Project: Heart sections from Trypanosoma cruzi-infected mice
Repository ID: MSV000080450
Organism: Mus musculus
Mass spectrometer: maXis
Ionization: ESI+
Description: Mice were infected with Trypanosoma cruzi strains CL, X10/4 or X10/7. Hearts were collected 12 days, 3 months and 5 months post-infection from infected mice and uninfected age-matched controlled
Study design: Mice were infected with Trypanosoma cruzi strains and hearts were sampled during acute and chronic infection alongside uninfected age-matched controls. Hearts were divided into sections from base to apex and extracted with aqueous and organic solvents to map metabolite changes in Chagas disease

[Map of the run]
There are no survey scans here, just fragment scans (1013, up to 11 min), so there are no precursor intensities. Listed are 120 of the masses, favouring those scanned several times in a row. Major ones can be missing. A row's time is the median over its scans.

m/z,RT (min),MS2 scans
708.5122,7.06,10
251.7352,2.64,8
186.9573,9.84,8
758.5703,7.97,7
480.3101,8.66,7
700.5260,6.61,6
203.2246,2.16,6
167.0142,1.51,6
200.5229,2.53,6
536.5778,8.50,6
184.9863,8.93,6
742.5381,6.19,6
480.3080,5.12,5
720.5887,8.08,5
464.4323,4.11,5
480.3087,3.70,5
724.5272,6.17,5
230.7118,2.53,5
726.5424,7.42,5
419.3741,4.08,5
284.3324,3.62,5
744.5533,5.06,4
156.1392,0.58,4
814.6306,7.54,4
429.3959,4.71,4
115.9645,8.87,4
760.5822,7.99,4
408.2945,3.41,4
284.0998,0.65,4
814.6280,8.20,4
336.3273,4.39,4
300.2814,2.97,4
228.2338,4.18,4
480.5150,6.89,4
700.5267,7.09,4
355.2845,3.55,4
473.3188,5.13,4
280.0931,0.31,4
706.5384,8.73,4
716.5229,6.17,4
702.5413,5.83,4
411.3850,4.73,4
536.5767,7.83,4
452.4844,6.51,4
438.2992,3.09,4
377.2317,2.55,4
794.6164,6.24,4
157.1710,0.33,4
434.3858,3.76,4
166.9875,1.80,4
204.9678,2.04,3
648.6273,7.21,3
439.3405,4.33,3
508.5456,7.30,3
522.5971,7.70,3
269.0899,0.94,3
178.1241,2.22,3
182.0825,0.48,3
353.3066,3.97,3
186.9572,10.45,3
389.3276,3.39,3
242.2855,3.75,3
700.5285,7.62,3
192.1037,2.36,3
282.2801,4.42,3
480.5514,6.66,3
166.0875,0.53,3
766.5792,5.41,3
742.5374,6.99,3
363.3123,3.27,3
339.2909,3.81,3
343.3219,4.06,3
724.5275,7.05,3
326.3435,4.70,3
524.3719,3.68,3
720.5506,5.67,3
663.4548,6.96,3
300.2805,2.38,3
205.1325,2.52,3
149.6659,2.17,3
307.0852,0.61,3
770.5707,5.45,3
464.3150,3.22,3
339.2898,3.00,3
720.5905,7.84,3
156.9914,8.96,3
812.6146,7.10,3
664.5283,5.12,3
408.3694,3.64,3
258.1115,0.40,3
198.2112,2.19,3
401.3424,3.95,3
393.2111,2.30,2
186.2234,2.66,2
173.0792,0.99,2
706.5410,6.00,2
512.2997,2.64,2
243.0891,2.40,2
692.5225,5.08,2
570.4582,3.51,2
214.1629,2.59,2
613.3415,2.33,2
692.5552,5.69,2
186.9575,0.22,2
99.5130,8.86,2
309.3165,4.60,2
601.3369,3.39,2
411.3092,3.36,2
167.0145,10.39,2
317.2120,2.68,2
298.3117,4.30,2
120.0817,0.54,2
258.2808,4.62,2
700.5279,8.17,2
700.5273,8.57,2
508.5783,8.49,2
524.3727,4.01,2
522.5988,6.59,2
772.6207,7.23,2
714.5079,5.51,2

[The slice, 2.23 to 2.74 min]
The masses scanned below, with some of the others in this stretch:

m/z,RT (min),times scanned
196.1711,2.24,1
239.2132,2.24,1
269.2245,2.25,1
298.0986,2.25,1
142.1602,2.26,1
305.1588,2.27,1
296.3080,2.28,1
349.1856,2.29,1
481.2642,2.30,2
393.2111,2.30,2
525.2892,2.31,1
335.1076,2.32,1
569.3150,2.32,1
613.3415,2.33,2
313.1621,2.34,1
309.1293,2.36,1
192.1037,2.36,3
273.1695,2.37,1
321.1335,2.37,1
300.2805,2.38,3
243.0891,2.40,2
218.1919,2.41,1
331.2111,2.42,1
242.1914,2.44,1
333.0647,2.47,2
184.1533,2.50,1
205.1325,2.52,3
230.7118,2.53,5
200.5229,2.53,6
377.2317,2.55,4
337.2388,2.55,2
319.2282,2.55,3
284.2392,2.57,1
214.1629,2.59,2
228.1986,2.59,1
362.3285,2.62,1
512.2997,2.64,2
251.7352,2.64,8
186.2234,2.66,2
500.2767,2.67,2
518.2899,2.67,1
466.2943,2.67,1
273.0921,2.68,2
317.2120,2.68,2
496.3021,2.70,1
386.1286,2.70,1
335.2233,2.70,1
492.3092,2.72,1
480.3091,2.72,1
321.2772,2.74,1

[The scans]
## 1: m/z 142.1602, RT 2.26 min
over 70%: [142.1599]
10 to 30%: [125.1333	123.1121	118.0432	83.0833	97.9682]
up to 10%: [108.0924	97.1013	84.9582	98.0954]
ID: Tentative composition C9H20N+.

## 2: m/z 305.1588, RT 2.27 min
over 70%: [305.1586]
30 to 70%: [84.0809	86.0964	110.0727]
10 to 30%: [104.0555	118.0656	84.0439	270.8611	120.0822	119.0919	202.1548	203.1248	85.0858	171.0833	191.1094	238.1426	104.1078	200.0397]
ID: Small ions: 104.1078 C5H14NO+, 86.0964 C5H12N+, 84.0809 C5H10N+.

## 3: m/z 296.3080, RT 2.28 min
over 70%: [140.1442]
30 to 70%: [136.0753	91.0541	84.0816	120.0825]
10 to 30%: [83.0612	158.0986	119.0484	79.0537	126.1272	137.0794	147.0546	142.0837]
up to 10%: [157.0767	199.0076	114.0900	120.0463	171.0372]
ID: Small ions: 140.1442 C9H18N+, 126.1272 C8H16N+, 84.0816 C5H10N+, 83.0612 C4H7N2+.

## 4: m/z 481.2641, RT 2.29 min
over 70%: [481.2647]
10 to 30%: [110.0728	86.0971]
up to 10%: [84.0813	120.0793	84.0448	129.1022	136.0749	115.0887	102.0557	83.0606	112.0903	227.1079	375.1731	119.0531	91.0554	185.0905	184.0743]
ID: Small ions: 102.0557 C4H8NO2+, 86.0971 C5H12N+, 84.0813 C5H10N+.

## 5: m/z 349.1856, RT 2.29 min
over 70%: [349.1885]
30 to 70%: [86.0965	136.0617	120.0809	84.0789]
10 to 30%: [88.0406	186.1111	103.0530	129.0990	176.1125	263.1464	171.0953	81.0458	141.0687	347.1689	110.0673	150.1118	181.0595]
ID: Small ions: 150.1118 C6H16NO3+, 88.0406 C3H6NO2+, 86.0965 C5H12N+, 81.0458 C4H5N2+.

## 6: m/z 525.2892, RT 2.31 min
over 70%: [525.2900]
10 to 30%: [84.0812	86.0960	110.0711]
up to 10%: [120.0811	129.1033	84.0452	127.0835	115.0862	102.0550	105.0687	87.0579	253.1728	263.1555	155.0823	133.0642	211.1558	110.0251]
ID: Small ions: 115.0862 C5H11N2O+, 102.0550 C4H8NO2+, 86.0960 C5H12N+, 84.0812 C5H10N+, 84.0452 C4H6NO+.

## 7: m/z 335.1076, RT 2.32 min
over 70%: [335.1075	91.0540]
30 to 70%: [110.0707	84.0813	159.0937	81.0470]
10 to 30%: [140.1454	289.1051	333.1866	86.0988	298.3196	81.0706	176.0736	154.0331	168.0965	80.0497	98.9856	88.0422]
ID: Tentative composition C16H19N2O4S+. This scan alone may not settle the call.

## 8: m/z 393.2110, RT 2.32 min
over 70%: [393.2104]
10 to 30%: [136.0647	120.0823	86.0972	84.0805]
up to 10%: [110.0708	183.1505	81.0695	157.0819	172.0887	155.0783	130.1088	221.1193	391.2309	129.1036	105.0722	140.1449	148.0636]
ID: Small ions: 140.1449 C9H18N+, 86.0972 C5H12N+, 84.0805 C5H10N+.

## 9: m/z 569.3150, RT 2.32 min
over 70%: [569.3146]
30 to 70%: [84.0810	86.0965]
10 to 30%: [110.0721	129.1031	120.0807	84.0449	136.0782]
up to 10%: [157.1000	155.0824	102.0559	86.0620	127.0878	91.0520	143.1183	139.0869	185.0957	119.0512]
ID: Small ions: 102.0559 C4H8NO2+, 86.0965 C5H12N+, 86.0620 C4H8NO+, 84.0810 C5H10N+.

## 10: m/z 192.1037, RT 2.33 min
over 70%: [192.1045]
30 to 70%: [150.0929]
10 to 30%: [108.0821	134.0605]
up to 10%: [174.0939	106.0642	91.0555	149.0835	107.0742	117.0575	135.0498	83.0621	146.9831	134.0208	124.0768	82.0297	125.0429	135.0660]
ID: Tentative composition C11H14NO2+.
Fragment ions: m/z 82.0297 C4H4NO+ loss of C7H10O; m/z 91.0555 C7H7+ loss of C4H7NO2; m/z 106.0642 C7H8N+ loss of C4H6O2; m/z 108.0821 C7H10N+ loss of C4H4O2; m/z 124.0768 C7H10NO+ loss of C4H4O; m/z 134.0605 C8H8NO+ loss of C3H6O; m/z 150.0929 C9H12NO+ loss of C2H2O; m/z 192.1045 C11H14NO2+ (precursor)

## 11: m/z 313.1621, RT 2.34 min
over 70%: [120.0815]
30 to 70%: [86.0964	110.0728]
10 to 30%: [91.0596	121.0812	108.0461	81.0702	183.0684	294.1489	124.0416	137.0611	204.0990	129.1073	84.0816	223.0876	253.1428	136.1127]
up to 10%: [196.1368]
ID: Neutral losses: C2H4O2 to 253.1428. Small ions: 86.0964 C5H12N+, 84.0816 C5H10N+.

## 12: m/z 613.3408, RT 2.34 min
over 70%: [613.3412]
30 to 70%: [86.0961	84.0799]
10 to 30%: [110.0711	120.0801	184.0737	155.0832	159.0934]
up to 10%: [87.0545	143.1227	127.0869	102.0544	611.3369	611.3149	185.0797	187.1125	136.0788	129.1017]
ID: Small ions: 102.0544 C4H8NO2+, 87.0545 C3H7N2O+, 86.0961 C5H12N+, 84.0799 C5H10N+.

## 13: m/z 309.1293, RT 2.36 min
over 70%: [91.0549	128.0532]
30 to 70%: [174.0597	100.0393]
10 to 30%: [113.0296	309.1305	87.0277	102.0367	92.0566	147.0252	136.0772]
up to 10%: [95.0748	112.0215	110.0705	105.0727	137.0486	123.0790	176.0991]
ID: Likely benzylpenilloic acid, CC1(C)SC(CNC(=O)Cc2ccccc2)NC1C(=O)O (C15H20N2O3S, [M+H]+).
Ranked candidates for C15H20N2O3S [M+H]+: benzylpenilloic acid, CC1(C)SC(CNC(=O)Cc2ccccc2)NC1C(=O)O (0.73); other (0.27)
Fragment ions: m/z 87.0277 C4H7S+; m/z 91.0549 C7H7+ benzyl/tropylium; m/z 100.0393 C4H6NO2+; m/z 102.0367 C4H8NS+; m/z 105.0727 C5H13S+; m/z 112.0215 C5H6NS+ loss of C10H15NO3; m/z 123.0790 C8H11O+ loss of C7H10N2O2S; m/z 128.0532 C6H10NS+ loss of C9H11NO3; m/z 136.0772 C8H10NO+ (piece *NC(=O)Cc1ccccc1); m/z 147.0252 C9H7S+ loss of C6H14N2O3; m/z 174.0597 C7H12NO2S+ (piece *CC1NC(C(=O)O)C(C)(C)S1); m/z 309.1305 C15H21N2O3S+ (precursor)

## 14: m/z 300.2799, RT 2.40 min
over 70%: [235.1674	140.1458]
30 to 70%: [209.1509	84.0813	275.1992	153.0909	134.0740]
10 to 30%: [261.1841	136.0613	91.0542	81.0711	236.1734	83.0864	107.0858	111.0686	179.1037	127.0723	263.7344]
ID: Small ions: 84.0813 C5H10N+, 83.0864 C6H11+, 81.0711 C6H9+.

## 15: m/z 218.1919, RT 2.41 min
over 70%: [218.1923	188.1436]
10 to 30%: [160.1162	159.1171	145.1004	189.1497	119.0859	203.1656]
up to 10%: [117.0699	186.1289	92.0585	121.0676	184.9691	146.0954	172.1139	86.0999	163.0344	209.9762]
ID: Tentative composition C15H24N+.
Fragment ions: m/z 117.0699 C9H9+ loss of C6H15N; m/z 119.0859 C9H11+ loss of C6H13N; m/z 145.1004 C11H13+ loss of C4H11N; m/z 146.0954 C10H12N+ loss of C5H12; m/z 159.1171 C12H15+ loss of C3H9N; m/z 188.1436 C13H18N+ loss of C2H6; m/z 218.1923 C15H24N+ (precursor)

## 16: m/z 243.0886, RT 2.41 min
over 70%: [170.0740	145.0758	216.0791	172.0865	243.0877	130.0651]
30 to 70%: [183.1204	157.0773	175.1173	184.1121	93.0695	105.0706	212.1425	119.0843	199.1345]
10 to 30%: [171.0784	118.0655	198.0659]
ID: Ion C12H11N4O2+, likely [M+H]+ of C12H10N4O2; structure open.

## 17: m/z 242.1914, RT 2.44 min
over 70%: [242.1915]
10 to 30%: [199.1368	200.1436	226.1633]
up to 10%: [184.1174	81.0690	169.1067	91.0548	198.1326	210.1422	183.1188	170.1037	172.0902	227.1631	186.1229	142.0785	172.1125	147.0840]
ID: Tentative composition C17H24N+.
Fragment ions: m/z 81.0690 C6H9+ loss of C11H15N; m/z 91.0548 C7H7+ loss of C10H17N; m/z 172.1125 C12H14N+ loss of C5H10; m/z 183.1188 C14H15+ loss of C3H9N; m/z 200.1436 C14H18N+ loss of C3H6; m/z 242.1915 C17H24N+ (precursor)

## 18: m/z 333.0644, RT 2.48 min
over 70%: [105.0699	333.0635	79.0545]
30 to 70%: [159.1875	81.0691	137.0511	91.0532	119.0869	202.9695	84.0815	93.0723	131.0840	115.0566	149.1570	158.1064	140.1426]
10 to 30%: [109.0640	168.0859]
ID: Likely Sulfadimethoxine, COc1cc(NS(=O)(=O)c2ccc(N)cc2)nc(OC)n1 (C12H14N4O4S, [M+Na]+). Class: Benzene and substituted derivatives. Another ion of the same compound would help confirm this.
Fragment ions: m/z 79.0545 C6H7+; m/z 84.0815 C5H10N+; m/z 105.0699 C8H9+; m/z 115.0566 C6H11S+; m/z 119.0869 C9H11+; m/z 333.0635 C12H14N4NaO4S+ (precursor)

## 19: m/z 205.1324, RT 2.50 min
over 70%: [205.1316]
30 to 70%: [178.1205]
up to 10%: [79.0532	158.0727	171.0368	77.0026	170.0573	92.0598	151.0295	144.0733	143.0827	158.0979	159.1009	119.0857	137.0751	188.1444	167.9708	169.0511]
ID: Tentative composition C12H17N2O+. This scan alone may not settle the call.

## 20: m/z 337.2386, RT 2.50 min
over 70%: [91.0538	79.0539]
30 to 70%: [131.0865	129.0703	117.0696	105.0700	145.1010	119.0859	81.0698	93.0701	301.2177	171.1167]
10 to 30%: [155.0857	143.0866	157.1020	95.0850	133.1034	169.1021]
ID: [M+H-H2O]+ of C20H34O5; best candidate, uncertain: dinoprost, CCCCCC(O)C=CC1C(O)CC(O)C1CC=CCCCC(=O)O.
Ranked candidates: dinoprost, CCCCCC(O)C=CC1C(O)CC(O)C1CC=CCCCC(=O)O as [M+H-H2O]+ (0.53); PGB1, CCCCCC(O)C=CC1=C(CCCCCCC(=O)O)C(=O)CC1 as [M+H]+ (0.11); 5-F2c-IsoP, CCCCCC=CCC1C(O)CC(O)C1C=CC(O)CCCC(=O)O as [M+H-H2O]+ (0.05); other (0.31)
Fragment ions: m/z 79.0539 C6H7+; m/z 81.0698 C6H9+; m/z 91.0538 C7H7+; m/z 93.0701 C7H9+; m/z 95.0850 C7H11+; m/z 105.0700 C8H9+; m/z 117.0696 C9H9+; m/z 119.0859 C9H11+; m/z 129.0703 C10H9+; m/z 131.0865 C10H11+; m/z 143.0866 C11H11+; m/z 145.1010 C11H13+ loss of C9H20O4; m/z 155.0857 C12H11+; m/z 157.1020 C12H13+; m/z 169.1021 C13H13+; m/z 171.1167 C13H15+; m/z 301.2177 C20H29O2+ loss of 2 H2O

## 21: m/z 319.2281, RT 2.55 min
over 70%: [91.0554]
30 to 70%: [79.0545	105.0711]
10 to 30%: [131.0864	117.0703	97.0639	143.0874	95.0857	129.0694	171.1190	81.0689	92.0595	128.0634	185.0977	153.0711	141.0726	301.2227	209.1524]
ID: Comes out with scan 20, and the two masses fit one molecule, C20H34O5, as [M+H-H2O]+ there and [M+H-2H2O]+ here. So this ion is probably C20H31O3+.
Fragment ions: m/z 79.0545 C6H7+; m/z 81.0689 C6H9+; m/z 91.0554 C7H7+; m/z 95.0857 C7H11+; m/z 97.0639 C6H9O+; m/z 105.0711 C8H9+; m/z 117.0703 C9H9+; m/z 129.0694 C10H9+ loss of C10H22O3; m/z 131.0864 C10H11+ loss of C10H20O3; m/z 143.0874 C11H11+ loss of C9H20O3; m/z 153.0711 C12H9+; m/z 171.1190 C13H15+ loss of C7H16O3; m/z 209.1524 C13H21O2+ loss of C7H10O

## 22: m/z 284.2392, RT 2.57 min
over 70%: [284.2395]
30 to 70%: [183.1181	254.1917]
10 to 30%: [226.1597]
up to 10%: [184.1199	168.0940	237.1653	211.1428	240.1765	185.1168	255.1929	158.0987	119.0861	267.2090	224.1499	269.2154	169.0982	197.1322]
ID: Tentative composition C20H30N+. This scan alone may not settle the call.
Fragment ions: m/z 119.0861 C9H11+ loss of C11H19N; m/z 183.1181 C14H15+ loss of C6H15N; m/z 197.1322 C15H17+ loss of C5H13N; m/z 226.1597 C16H20N+ loss of C4H10; m/z 240.1765 C17H22N+ loss of C3H8; m/z 254.1917 C18H24N+ loss of C2H6; m/z 267.2090 C20H27+ loss of NH3; m/z 284.2395 C20H30N+ (precursor)

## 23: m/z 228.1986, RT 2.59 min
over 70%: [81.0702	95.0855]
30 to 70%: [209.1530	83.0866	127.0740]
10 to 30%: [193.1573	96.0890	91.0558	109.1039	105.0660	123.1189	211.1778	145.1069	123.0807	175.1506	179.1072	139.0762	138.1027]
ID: Ion formula C13H26NO2+; adduct and structure open. This scan alone may not settle the call.
Fragment ions: m/z 81.0702 C6H9+ loss of C7H17NO2; m/z 83.0866 C6H11+ loss of C7H15NO2; m/z 91.0558 C7H7+; m/z 95.0855 C7H11+ loss of C6H15NO2; m/z 123.0807 C8H11O+; m/z 123.1189 C9H15+ loss of C4H11NO2; m/z 127.0740 C7H11O2+ loss of C6H15N; m/z 193.1573 C13H21O+ loss of H2O + NH3

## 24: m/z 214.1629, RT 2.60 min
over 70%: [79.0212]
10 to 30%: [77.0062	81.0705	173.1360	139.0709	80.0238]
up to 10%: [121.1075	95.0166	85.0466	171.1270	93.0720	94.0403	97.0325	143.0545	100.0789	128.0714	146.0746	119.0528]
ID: Small ions: 81.0705 C6H9+.

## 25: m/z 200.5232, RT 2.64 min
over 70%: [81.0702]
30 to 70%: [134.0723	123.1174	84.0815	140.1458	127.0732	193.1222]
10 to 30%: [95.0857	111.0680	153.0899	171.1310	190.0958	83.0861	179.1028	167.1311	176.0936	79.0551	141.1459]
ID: Unassigned.

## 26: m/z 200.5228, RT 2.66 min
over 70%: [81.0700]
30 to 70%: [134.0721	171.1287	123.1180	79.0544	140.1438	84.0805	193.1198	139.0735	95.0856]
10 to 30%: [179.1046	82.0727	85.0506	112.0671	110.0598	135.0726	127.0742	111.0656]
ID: Unknown.

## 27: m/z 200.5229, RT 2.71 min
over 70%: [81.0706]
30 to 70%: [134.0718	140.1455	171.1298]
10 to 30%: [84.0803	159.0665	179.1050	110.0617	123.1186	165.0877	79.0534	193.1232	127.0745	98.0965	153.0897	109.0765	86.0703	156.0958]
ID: Not annotated.

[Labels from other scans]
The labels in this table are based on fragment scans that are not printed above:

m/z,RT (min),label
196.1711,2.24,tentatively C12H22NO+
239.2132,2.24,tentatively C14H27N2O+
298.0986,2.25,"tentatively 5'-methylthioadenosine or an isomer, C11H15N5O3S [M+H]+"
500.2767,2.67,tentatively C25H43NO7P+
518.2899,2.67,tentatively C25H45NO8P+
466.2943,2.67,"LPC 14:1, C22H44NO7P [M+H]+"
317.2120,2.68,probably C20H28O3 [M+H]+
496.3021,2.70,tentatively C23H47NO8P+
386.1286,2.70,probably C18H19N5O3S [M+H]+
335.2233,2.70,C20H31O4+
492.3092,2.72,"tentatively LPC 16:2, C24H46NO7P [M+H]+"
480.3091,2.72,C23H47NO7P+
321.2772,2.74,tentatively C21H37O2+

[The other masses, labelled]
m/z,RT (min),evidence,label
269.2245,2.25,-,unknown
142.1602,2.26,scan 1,tentatively C9H20N+
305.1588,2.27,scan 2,unknown
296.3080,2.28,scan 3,unknown
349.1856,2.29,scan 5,unknown
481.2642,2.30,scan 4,unknown
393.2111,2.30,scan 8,unknown
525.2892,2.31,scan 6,unknown
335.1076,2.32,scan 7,tentatively C16H19N2O4S+
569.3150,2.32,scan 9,unknown
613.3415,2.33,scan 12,unknown
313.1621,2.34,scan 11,unknown
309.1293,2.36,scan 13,"likely benzylpenilloic acid, C15H20N2O3S [M+H]+"
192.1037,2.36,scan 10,tentatively C11H14NO2+
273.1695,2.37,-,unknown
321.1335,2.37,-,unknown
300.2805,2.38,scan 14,unknown
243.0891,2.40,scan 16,probably C12H10N4O2 [M+H]+
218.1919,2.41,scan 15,tentatively C15H24N+
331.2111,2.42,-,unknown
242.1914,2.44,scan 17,tentatively C17H24N+
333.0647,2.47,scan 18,"likely Sulfadimethoxine, C12H14N4O4S [M+Na]+, often an added standard"
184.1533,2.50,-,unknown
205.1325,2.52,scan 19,tentatively C12H17N2O+
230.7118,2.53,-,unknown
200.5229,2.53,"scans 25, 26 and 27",unknown
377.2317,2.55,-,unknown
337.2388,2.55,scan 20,"tentatively dinoprost, C20H34O5 [M+H-H2O]+"
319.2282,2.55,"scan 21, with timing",probably [M+H-2H2O]+ of the molecule that gives 337.2388 (tentatively dinoprost)
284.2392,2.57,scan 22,tentatively C20H30N+
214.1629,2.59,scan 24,unknown
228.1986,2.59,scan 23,probably C13H26NO2+
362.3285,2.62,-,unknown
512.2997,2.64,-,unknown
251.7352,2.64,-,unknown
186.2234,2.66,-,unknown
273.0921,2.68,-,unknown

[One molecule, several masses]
- At 2.55 min, 2 masses probably come from one molecule, tentatively dinoprost (C20H34O5): 337.2388 [M+H-H2O]+ and 319.2282 [M+H-2H2O]+.